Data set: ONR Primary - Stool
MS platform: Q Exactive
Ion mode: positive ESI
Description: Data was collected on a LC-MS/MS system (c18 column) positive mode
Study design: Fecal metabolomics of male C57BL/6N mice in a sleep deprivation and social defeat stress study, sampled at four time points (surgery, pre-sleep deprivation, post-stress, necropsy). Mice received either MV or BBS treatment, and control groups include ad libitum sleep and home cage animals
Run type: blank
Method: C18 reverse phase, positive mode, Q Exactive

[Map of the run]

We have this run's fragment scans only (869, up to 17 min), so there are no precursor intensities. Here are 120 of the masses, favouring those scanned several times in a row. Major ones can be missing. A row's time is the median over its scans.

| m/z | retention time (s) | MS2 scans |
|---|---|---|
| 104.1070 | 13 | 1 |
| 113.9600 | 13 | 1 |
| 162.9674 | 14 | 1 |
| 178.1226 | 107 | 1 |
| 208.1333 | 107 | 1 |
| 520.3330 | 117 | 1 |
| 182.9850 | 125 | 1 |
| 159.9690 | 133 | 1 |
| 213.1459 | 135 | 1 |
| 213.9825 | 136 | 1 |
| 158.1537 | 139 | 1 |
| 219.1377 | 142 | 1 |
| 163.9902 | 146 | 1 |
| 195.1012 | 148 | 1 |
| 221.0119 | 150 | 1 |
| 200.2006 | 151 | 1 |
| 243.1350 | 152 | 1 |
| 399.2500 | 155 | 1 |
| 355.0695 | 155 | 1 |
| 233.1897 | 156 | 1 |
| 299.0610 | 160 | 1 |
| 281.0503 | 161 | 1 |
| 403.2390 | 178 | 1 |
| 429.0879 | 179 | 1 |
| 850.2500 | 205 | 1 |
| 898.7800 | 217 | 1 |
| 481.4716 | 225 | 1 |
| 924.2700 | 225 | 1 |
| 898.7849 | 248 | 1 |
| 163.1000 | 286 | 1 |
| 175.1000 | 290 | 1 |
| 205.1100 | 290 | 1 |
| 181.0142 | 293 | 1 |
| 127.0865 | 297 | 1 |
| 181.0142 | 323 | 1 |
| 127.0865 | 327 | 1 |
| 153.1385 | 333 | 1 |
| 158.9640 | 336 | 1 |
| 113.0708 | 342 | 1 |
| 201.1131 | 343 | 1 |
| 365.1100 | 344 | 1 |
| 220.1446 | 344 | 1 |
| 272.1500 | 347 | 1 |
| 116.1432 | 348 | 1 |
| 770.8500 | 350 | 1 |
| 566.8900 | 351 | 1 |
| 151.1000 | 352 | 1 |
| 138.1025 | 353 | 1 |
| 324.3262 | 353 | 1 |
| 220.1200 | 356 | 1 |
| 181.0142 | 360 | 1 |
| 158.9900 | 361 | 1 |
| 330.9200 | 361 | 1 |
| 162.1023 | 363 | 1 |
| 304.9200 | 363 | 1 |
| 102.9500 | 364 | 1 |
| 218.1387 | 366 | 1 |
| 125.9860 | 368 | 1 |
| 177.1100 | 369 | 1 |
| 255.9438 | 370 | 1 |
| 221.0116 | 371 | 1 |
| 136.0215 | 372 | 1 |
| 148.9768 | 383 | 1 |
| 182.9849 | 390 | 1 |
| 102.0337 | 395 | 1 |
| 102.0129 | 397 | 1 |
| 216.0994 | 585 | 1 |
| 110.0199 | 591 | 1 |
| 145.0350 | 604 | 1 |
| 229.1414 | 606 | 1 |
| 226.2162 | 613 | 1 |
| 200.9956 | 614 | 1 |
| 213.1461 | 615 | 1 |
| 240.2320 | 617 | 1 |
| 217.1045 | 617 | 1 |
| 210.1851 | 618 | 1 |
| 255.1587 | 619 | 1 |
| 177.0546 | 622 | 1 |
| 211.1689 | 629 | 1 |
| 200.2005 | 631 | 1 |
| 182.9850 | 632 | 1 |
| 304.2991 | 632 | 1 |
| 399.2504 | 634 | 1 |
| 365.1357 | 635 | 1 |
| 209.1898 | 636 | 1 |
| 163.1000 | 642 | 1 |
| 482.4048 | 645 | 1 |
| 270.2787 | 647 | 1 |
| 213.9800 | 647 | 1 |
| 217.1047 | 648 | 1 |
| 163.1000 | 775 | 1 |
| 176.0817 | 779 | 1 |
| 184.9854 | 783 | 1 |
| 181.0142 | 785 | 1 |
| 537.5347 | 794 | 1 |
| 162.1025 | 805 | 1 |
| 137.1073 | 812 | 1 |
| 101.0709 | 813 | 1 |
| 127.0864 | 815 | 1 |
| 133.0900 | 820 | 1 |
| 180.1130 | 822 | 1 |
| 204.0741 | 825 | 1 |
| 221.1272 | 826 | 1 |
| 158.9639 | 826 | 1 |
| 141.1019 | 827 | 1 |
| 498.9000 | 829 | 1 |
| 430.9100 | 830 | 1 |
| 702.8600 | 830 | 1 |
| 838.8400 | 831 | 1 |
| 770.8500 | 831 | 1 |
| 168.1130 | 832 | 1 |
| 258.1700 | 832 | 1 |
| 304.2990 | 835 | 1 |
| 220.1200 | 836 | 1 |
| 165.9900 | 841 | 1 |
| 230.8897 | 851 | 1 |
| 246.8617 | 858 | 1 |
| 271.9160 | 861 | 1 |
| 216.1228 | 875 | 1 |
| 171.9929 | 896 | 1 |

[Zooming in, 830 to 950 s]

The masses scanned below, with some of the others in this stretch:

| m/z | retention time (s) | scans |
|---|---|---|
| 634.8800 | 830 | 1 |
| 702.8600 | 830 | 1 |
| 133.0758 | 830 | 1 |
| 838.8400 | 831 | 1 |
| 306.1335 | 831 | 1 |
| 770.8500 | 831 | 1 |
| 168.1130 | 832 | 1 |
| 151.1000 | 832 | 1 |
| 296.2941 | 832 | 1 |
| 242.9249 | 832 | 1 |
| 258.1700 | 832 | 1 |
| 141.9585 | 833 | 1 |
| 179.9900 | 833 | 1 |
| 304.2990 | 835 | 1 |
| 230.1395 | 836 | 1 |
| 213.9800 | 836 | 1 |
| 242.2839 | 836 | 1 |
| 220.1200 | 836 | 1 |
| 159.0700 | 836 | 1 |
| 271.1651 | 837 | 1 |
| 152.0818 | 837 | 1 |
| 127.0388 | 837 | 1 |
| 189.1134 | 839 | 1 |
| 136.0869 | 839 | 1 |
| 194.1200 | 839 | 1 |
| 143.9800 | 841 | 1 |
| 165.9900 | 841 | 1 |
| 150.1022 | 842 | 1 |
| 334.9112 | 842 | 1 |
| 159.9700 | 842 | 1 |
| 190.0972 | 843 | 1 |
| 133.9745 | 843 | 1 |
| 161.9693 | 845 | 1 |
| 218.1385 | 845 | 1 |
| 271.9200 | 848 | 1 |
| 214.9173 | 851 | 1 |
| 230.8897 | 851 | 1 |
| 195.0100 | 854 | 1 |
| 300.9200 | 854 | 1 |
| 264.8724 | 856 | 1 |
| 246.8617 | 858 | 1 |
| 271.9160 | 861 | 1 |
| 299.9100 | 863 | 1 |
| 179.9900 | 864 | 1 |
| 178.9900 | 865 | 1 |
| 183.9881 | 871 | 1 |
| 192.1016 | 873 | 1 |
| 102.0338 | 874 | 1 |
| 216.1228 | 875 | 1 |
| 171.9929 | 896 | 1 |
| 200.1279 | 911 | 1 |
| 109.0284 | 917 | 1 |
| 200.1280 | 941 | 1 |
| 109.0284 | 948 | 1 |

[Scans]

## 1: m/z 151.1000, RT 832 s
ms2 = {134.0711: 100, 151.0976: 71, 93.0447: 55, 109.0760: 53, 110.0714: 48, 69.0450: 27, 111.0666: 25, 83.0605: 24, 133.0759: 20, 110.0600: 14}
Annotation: The ion is C7H11N4+. Estimated probability 0.92.
Peak assignments: 151.0976: precursor | 134.0711: C7H8N3+ (loss of NH3) | 111.0666: C4H7N4+ (loss of C3H4) | 110.0714: C5H8N3+ (loss of C2H3N) | 109.0760: C6H9N2+ (loss of CH2N2) | 93.0447: C5H5N2+ (loss of C2H6N2) | 83.0605: C4H7N2+ (loss of C3H4N2) | 69.0450: C3H5N2+ (loss of C4H6N2)

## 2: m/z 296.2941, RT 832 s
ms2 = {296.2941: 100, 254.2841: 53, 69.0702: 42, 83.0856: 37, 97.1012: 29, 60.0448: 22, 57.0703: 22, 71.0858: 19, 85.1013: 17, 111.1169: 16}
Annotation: The ion is C19H38NO+. Estimated probability 1.00.
Peak assignments: 296.2941: precursor | 254.2841: C17H36N+ (loss of C2H2O) | 111.1169: C8H15+ | 97.1012: C7H13+ | 85.1013: C6H13+ | 83.0856: C6H11+ | 71.0858: C5H11+ | 69.0702: C5H9+ | 60.0448: C2H6NO+ | 57.0703: C4H9+

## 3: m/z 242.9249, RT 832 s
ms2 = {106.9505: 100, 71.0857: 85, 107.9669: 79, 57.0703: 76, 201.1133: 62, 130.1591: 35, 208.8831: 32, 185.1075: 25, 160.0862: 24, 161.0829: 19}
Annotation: Reads as inorganic or metal-containing ion. This scan alone may not settle the call. Estimated probability 0.78.

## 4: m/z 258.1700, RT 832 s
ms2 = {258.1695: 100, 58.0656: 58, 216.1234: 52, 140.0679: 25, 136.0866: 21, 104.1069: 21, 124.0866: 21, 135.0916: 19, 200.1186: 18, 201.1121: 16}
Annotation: Mass differences fit C3H6 to 216.1234. Low-mass fragments fit 136.0866 C7H10N3+, 135.0916 C8H11N2+, 124.0866 C6H10N3+, 104.1069 C5H14NO+, 58.0656 C3H8N+. Possible markers: 104.1069 (choline). No formula scored well. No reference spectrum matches.

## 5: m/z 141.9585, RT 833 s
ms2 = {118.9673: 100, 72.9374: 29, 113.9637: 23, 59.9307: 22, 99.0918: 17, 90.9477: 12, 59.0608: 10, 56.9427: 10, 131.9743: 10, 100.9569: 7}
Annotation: Reads as inorganic or metal-containing ion. Estimated probability 0.80.

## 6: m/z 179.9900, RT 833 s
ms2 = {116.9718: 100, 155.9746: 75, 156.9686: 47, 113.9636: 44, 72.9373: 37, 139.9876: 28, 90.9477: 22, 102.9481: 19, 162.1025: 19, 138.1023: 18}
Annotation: Reads as inorganic or metal-containing ion. Estimated probability 0.80.

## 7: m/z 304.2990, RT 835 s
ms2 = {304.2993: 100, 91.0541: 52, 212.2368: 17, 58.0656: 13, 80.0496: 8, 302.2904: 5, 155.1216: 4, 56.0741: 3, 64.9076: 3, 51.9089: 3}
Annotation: [M]+ of C21H38N: Benzododecinium, CCCCCCCCCCCC[N+](C)(C)Cc1ccccc1, or an isomer much like it. Estimated probability 0.93. Likely class: Benzene and substituted derivatives.
Peak assignments: 304.2993: precursor | 212.2368: C14H30N+ (loss of C7H8) | 91.0541: C7H7+ | 80.0496: C5H6N+ | 58.0656: C3H8N+
Candidates for C21H38N [M]+, with the chance of each: Benzododecinium, CCCCCCCCCCCC[N+](C)(C)Cc1ccccc1, p=47% | not listed, p=53%

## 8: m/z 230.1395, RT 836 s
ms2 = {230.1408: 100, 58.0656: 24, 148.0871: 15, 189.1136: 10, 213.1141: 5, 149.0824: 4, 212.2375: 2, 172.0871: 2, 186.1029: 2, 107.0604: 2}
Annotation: The ion is C12H16N5+. Estimated probability 1.00. Likely class: Diazines.
Peak assignments: 230.1408: precursor | 213.1141: C12H13N4+ (loss of NH3) | 189.1136: C10H13N4+ (loss of C2H3N) | 186.1029: C11H12N3+ (loss of CH4N2) | 172.0871: C10H10N3+ (loss of C2H6N2) | 149.0824: C7H9N4+ (loss of C5H7N) | 148.0871: C8H10N3+ (loss of C4H6N2) | 107.0604: C6H7N2+ | 58.0656: C3H8N+

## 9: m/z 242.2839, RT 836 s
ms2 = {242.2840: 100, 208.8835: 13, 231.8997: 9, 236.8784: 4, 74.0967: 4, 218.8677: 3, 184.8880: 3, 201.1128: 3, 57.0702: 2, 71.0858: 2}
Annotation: Tentative composition C16H36N+.

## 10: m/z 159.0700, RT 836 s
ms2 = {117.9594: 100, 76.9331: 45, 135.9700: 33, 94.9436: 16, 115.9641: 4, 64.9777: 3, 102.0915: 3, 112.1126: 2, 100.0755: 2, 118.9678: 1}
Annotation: Reads as inorganic or metal-containing ion. Estimated probability 0.80.

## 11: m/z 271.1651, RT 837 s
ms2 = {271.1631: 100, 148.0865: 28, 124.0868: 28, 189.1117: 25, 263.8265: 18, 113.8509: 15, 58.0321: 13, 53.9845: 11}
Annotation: Tentative composition C14H19N6+. Another ion of the same compound would help confirm this.

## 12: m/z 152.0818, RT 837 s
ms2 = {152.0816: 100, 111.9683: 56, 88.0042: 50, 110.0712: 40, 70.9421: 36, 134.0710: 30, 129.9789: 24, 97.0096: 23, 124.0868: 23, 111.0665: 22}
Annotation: Tentative composition C7H10N3O+.

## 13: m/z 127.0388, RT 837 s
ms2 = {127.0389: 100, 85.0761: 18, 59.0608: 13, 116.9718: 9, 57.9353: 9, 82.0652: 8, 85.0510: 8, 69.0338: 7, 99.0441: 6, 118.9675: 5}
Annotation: Mass differences fit CO to 99.0441. Low-mass fragments fit 99.0441 C5H7O2+, 69.0338 C4H5O+. No formula scored well. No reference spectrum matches.

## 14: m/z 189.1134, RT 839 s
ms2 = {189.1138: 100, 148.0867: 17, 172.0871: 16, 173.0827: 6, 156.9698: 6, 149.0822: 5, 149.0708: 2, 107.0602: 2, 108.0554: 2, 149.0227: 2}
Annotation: The ion is C10H13N4+. Possibly formed in the source. Estimated probability 0.99.
Peak assignments: 189.1138: precursor | 173.0827: C9H9N4+ (loss of CH4) | 172.0871: C10H10N3+ (loss of NH3) | 149.0822: C7H9N4+ (loss of C3H4) | 148.0867: C8H10N3+ (loss of C2H3N) | 108.0554: C5H6N3+ (loss of C5H7N) | 107.0602: C6H7N2+ (loss of C4H6N2)

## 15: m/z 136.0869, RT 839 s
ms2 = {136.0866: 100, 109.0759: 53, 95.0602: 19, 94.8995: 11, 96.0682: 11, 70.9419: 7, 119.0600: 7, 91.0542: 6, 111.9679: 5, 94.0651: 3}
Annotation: The ion is C7H10N3+. Estimated probability 1.00.
Peak assignments: 136.0866: precursor | 119.0600: C7H7N2+ (loss of NH3) | 109.0759: C6H9N2+ (loss of HCN) | 95.0602: C5H7N2+ (loss of C2H3N) | 94.0651: C6H8N+ (loss of CH2N2)

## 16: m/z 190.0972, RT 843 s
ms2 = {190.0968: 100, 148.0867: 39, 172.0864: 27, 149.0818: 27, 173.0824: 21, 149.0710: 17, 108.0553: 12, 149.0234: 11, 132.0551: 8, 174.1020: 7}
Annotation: The ion is C10H12N3O+. Estimated probability 1.00.
Peak assignments: 190.0968: precursor | 172.0864: C10H10N3+ (loss of H2O) | 149.0710: C8H9N2O+ (loss of C2H3N) | 148.0867: C8H10N3+ (loss of C2H2O) | 132.0551: C7H6N3+ (loss of C3H6O) | 108.0553: C5H6N3+ (loss of C5H6O)

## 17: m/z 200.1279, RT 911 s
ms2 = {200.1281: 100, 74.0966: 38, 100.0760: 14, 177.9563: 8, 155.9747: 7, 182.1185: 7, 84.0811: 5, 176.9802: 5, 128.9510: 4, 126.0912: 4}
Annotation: The ion is C10H18NO3+. Estimated probability 0.97.
Peak assignments: 200.1281: precursor | 126.0912: C7H12NO+ (loss of C3H6O2) | 100.0760: C5H10NO+ | 84.0811: C5H10N+ | 74.0966: C4H12N+

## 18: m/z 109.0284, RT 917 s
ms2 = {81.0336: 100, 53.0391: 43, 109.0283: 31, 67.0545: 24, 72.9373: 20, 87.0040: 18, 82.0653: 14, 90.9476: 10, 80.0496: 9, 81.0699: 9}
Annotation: The ion is C6H5O2+. Estimated probability 1.00.
Peak assignments: 109.0283: precursor | 81.0336: C5H5O+ (loss of CO) | 53.0391: C4H5+ (loss of C2O2)
Candidates, with the chance of each: 5-Hydroxymethyl-2-furancarboxaldehyde, O=Cc1ccc(CO)o1 as [M+H-H2O]+, p=9% | pyrylium-3-carbaldehyde, O=Cc1ccc[o+]c1 as [M]+, p=4% | 1,4-benzoquinone, O=C1C=CC(=O)C=C1 as [M+H]+, p=4% | 4-oxohexa-2,5-dienoic acid, C=CC(=O)C=CC(=O)O as [M+H-H2O]+, p=4% | not listed, p=79%

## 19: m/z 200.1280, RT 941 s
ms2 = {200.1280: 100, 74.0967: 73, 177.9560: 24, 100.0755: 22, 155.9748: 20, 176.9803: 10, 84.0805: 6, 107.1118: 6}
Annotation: The ion is C10H18NO3+. Estimated probability 0.99.
Peak assignments: 200.1280: precursor | 100.0755: C5H10NO+ | 84.0805: C5H10N+ | 74.0967: C4H12N+

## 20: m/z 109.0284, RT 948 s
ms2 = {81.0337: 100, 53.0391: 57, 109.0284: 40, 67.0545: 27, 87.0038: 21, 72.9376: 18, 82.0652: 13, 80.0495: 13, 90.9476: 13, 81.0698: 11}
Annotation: The ion is C6H5O2+. Estimated probability 1.00.
Peak assignments: 109.0284: precursor | 81.0337: C5H5O+ (loss of CO) | 53.0391: C4H5+ (loss of C2O2)
Candidates, with the chance of each: 5-Hydroxymethyl-2-furancarboxaldehyde, O=Cc1ccc(CO)o1 as [M+H-H2O]+, p=9% | pyrylium-3-carbaldehyde, O=Cc1ccc[o+]c1 as [M]+, p=4% | 1,4-benzoquinone, O=C1C=CC(=O)C=C1 as [M+H]+, p=4% | 4-oxohexa-2,5-dienoic acid, C=CC(=O)C=CC(=O)O as [M+H-H2O]+, p=4% | not listed, p=79%

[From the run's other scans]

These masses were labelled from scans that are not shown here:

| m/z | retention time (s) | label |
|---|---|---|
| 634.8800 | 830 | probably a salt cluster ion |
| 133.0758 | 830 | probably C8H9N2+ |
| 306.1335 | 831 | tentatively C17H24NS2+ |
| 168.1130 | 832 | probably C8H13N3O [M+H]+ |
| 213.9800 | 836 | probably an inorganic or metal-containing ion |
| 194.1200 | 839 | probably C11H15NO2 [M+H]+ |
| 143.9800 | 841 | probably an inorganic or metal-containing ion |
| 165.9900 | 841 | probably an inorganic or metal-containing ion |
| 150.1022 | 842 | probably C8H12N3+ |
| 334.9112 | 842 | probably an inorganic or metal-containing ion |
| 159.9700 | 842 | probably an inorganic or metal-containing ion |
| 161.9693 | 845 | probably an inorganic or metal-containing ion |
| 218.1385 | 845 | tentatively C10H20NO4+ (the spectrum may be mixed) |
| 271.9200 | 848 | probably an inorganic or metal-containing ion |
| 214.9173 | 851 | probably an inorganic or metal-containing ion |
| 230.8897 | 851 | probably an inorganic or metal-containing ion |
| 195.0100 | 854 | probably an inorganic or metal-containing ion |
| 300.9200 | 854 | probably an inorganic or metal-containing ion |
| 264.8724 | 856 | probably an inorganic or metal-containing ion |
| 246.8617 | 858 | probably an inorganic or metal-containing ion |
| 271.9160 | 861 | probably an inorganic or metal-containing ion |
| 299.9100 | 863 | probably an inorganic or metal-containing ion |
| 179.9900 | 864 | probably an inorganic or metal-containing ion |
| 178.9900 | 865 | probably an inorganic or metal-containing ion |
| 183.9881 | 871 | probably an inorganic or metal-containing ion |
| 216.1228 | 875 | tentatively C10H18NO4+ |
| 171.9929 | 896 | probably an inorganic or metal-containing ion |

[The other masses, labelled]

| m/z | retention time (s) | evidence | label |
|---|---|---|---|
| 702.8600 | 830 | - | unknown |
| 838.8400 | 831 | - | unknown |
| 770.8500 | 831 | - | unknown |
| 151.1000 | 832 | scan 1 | C7H11N4+ |
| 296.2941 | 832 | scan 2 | C19H38NO+ |
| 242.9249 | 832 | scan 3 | probably an inorganic or metal-containing ion |
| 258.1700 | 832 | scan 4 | unknown |
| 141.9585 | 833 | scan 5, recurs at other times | probably an inorganic or metal-containing ion (perhaps background, or a peak's tail) |
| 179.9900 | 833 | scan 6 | probably an inorganic or metal-containing ion |
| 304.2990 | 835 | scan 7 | Benzododecinium or an isomer, C21H38N [M]+, usually a lab contaminant |
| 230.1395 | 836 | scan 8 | C12H16N5+ |
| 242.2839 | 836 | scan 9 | tentatively C16H36N+ |
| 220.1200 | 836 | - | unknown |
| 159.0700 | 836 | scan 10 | probably an inorganic or metal-containing ion |
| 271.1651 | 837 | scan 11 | tentatively C14H19N6+ |
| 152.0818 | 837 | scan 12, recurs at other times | tentatively C7H10N3O+ (perhaps background, or a peak's tail) |
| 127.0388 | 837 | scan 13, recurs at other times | unknown (perhaps background, or a peak's tail) |
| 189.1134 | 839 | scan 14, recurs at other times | C10H13N4+ (perhaps background, or a peak's tail) |
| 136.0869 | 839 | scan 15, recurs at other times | C7H10N3+ (perhaps background, or a peak's tail) |
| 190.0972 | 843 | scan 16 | C10H12N3O+ |
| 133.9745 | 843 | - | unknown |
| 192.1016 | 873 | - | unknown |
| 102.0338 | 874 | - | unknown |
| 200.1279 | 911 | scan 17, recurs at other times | C10H18NO3+ (perhaps background, or a peak's tail) |
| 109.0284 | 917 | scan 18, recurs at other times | C6H5O2+ (perhaps background, or a peak's tail) |
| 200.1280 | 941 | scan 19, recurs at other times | C10H18NO3+ (perhaps background, or a peak's tail) |
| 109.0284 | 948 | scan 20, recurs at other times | C6H5O2+ (perhaps background, or a peak's tail) |